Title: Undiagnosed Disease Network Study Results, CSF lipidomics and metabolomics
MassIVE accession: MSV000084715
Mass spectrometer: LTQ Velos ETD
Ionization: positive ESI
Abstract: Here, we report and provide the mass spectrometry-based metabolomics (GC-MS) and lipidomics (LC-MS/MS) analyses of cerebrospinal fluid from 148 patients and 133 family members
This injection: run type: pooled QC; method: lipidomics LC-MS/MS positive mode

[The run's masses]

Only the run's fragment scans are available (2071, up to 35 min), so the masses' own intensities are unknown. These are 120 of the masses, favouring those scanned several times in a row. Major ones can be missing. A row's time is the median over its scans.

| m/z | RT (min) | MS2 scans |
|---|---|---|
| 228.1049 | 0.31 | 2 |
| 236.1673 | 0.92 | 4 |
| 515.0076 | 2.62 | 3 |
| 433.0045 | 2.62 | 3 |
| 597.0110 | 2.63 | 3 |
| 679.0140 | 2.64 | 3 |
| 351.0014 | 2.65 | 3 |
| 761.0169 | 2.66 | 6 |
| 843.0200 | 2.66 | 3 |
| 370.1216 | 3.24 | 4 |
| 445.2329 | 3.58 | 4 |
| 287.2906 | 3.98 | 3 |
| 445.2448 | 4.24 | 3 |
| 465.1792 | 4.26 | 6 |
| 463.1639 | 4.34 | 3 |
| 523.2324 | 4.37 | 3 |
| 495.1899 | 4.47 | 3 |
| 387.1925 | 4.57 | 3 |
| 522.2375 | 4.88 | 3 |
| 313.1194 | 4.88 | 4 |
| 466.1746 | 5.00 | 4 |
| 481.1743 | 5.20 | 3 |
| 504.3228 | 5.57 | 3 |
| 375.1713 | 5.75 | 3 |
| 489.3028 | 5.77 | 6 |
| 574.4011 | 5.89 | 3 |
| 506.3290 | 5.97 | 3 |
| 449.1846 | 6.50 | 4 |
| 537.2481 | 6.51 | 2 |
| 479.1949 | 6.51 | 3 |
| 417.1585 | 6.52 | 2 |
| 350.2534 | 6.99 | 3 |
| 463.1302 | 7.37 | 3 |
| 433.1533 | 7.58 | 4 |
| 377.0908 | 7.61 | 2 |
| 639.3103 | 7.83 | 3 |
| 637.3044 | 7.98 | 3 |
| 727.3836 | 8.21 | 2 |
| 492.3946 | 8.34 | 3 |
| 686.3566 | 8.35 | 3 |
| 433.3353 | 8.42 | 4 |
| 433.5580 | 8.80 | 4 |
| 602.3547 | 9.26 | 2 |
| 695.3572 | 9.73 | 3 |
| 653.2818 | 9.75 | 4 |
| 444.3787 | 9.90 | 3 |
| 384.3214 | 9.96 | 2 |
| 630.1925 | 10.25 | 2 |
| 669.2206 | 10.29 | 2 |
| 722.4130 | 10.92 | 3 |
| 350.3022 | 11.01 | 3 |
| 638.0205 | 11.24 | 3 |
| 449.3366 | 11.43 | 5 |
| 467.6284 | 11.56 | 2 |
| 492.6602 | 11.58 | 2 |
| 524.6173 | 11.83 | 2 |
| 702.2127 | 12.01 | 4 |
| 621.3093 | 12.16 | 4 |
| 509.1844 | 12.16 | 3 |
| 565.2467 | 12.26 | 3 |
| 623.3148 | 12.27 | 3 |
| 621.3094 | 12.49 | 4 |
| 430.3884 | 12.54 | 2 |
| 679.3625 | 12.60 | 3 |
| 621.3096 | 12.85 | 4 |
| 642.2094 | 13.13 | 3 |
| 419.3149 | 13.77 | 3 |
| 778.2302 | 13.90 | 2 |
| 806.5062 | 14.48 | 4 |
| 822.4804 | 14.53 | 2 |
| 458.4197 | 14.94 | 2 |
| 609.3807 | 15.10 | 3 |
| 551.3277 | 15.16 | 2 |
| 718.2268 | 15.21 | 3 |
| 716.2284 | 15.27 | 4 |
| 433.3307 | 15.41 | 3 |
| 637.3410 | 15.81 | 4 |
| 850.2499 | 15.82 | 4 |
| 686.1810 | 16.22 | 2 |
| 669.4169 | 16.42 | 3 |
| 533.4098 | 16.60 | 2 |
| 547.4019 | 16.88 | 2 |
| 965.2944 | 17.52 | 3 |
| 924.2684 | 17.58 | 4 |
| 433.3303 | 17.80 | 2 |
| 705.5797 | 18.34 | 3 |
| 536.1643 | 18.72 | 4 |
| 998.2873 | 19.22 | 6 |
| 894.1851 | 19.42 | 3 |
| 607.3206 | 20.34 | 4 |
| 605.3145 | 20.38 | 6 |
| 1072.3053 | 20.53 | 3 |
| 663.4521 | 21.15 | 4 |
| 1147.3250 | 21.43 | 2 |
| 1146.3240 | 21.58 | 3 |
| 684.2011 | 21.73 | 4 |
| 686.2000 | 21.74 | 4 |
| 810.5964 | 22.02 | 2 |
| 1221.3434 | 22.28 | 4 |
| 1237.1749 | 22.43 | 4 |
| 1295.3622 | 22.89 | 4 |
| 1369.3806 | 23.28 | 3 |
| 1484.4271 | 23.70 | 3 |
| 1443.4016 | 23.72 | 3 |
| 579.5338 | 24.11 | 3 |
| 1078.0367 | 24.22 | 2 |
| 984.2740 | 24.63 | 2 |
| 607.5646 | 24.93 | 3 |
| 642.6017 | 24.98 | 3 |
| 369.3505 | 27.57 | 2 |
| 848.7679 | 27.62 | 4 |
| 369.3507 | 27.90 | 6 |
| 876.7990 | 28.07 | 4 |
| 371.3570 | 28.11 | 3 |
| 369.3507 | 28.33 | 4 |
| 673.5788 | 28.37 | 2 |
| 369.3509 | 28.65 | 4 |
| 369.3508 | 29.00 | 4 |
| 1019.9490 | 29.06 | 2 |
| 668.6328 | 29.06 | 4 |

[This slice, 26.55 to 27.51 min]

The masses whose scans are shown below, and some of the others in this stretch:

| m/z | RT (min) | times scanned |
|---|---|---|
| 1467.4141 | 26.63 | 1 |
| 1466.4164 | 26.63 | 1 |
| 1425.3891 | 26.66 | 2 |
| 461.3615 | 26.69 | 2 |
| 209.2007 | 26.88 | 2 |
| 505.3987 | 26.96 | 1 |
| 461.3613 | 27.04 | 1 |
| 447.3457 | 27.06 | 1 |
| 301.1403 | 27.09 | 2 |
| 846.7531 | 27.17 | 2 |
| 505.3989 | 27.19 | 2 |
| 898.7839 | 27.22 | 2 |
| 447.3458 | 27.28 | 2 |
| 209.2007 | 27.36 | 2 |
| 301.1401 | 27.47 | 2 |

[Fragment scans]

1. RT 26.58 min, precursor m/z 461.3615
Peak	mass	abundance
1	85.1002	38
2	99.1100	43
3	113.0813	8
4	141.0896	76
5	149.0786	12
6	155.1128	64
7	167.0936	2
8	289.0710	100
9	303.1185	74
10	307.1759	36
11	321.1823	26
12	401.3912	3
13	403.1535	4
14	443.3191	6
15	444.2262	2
Best ion formula, uncertain: C29H49O4+. Another ion of the same compound would help confirm this. Some main peaks are unassigned, so the spectrum may be mixed.

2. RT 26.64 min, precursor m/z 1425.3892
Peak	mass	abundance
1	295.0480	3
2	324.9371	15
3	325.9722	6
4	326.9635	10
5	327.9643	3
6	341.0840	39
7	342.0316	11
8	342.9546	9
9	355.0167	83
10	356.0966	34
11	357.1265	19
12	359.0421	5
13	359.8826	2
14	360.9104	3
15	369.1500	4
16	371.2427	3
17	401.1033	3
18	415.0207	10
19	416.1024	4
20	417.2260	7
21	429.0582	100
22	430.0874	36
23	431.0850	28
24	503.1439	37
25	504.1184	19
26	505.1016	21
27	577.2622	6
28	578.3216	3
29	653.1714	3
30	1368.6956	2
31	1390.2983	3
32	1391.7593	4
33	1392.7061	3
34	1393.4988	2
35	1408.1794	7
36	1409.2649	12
Reads as siloxane background ion. This scan alone may not settle the call.

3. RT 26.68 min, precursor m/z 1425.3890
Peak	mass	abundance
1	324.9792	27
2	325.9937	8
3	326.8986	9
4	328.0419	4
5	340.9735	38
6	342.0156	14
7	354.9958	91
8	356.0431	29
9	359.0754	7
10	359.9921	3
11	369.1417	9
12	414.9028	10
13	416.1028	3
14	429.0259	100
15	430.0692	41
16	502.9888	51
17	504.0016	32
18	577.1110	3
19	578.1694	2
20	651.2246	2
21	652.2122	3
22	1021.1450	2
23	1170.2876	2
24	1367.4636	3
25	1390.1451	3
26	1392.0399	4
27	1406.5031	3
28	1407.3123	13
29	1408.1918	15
Reads as siloxane background ion. This scan alone may not settle the call.

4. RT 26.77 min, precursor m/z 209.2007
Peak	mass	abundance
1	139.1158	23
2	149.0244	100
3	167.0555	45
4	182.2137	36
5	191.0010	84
The ion is C13H25N2+. This scan alone may not settle the call. Some main peaks are unassigned, so the spectrum may be mixed.

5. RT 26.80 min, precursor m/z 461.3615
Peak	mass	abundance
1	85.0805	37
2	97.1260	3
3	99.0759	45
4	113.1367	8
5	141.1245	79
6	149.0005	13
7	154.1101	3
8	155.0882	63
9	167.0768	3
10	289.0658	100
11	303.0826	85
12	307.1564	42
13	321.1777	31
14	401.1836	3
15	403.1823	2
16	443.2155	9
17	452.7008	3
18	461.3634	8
Best ion formula, uncertain: C29H49O4+. This scan alone may not settle the call. Some main peaks are unassigned, so the spectrum may be mixed.

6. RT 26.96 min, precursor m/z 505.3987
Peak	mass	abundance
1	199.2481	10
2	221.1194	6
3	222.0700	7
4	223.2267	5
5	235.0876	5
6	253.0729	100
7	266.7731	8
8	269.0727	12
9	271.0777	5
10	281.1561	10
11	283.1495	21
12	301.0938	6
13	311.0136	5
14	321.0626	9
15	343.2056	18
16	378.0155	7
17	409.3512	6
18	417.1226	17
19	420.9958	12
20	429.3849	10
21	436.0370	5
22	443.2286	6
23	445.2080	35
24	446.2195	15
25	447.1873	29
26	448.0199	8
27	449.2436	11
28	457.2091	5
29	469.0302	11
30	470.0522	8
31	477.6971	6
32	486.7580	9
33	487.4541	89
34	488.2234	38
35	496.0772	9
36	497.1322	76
Best ion formula, uncertain: C30H53N2O4+. This scan alone may not settle the call. Some main peaks are unassigned, so the spectrum may be mixed.

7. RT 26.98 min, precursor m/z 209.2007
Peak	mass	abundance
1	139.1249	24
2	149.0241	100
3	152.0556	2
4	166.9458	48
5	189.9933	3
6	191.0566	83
The ion is C13H25N2+. This scan alone may not settle the call. Some main peaks are unassigned, so the spectrum may be mixed.

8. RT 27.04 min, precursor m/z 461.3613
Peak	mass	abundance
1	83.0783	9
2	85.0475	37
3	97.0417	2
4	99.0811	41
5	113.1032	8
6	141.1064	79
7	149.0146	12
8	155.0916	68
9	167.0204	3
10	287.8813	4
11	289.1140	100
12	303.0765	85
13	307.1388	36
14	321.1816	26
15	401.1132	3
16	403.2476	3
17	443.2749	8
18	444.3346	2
Best ion formula, uncertain: C29H49O4+. This scan alone may not settle the call. Some main peaks are unassigned, so the spectrum may be mixed.

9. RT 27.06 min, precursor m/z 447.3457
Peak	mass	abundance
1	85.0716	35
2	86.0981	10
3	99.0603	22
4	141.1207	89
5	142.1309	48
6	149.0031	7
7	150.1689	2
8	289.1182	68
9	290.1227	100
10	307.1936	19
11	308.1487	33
Best ion formula, uncertain: C28H47O4+. This scan alone may not settle the call. Some main peaks are unassigned, so the spectrum may be mixed.

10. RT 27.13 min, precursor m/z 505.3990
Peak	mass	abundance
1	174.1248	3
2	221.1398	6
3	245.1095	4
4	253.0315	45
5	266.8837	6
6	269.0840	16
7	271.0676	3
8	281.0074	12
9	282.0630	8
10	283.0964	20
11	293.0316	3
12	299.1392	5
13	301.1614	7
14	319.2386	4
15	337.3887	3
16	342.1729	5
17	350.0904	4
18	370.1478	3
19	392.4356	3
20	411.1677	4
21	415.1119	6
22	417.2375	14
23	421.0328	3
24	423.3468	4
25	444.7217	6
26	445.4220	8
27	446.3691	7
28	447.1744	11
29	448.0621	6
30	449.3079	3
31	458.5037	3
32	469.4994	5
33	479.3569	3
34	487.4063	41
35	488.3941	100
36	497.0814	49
Best ion formula, uncertain: C30H53N2O4+. This scan alone may not settle the call.

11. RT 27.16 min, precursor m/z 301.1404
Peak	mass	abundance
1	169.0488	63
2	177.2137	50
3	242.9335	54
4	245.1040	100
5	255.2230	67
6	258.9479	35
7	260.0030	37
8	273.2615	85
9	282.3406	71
Best ion formula, uncertain: C16H22NaO4+.

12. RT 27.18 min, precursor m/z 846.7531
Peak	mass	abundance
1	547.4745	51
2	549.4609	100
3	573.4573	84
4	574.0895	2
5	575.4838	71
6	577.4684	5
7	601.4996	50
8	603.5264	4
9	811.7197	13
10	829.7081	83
Best ion formula, uncertain: C53H100NO6+. Some main peaks are unassigned, so the spectrum may be mixed.

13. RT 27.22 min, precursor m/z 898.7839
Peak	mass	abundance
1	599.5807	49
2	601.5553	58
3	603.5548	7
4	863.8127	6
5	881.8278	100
The ion is C57H104NO6+. This scan alone may not settle the call.

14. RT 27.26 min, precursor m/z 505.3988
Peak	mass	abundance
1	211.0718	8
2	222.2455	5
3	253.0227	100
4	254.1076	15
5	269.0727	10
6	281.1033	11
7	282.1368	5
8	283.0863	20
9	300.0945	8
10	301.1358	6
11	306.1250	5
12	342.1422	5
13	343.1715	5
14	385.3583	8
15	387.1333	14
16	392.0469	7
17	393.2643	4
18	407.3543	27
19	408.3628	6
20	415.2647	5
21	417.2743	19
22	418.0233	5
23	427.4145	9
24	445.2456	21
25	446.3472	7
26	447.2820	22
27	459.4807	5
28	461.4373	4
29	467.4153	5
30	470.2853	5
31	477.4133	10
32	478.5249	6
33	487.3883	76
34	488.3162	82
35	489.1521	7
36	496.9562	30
Best ion formula, uncertain: C30H53N2O4+.

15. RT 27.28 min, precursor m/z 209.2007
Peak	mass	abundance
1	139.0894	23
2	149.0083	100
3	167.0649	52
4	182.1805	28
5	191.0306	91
The ion is C13H25N2+. This scan alone may not settle the call. Some main peaks are unassigned, so the spectrum may be mixed.

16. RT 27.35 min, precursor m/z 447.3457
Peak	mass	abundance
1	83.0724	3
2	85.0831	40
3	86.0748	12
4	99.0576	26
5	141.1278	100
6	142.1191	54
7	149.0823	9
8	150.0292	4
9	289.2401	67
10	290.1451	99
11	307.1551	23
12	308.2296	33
Best ion formula, uncertain: C28H47O4+. Some main peaks are unassigned, so the spectrum may be mixed.

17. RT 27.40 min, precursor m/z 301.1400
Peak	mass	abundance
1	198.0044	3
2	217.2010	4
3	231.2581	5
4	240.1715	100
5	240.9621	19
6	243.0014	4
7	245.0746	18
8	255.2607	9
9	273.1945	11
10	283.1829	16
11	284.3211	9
Best ion formula, uncertain: C16H22NaO4+. This scan alone may not settle the call.

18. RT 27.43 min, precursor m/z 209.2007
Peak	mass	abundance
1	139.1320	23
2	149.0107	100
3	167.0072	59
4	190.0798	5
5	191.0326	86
The ion is C13H25N2+. This scan alone may not settle the call. Some main peaks are unassigned, so the spectrum may be mixed.

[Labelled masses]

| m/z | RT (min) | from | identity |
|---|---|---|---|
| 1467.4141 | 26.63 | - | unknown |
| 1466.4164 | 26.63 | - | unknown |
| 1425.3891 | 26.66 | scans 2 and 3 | probably a siloxane background ion |
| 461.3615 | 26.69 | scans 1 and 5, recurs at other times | tentatively C29H49O4+ (the spectrum may be mixed) (perhaps background, or a peak's tail) |
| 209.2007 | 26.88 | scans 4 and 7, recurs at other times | probably C13H25N2+ (the spectrum may be mixed) (perhaps background, or a peak's tail) |
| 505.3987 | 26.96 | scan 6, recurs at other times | tentatively C30H53N2O4+ (the spectrum may be mixed) (perhaps background, or a peak's tail) |
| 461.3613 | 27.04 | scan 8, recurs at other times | tentatively C29H49O4+ (the spectrum may be mixed) (perhaps background, or a peak's tail) |
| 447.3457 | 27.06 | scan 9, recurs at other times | tentatively C28H47O4+ (the spectrum may be mixed) (perhaps background, or a peak's tail) |
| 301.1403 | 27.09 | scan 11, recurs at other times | tentatively C16H22NaO4+ (perhaps background, or a peak's tail) |
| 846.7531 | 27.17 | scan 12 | tentatively C53H100NO6+ (the spectrum may be mixed) |
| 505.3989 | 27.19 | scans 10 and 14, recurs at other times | tentatively C30H53N2O4+ (perhaps background, or a peak's tail) |
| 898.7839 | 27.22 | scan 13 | probably C57H104NO6+ |
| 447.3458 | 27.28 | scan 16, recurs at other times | tentatively C28H47O4+ (the spectrum may be mixed) (perhaps background, or a peak's tail) |
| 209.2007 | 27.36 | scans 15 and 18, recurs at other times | probably C13H25N2+ (the spectrum may be mixed) (perhaps background, or a peak's tail) |
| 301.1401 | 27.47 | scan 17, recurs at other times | tentatively C16H22NaO4+ (perhaps background, or a peak's tail) |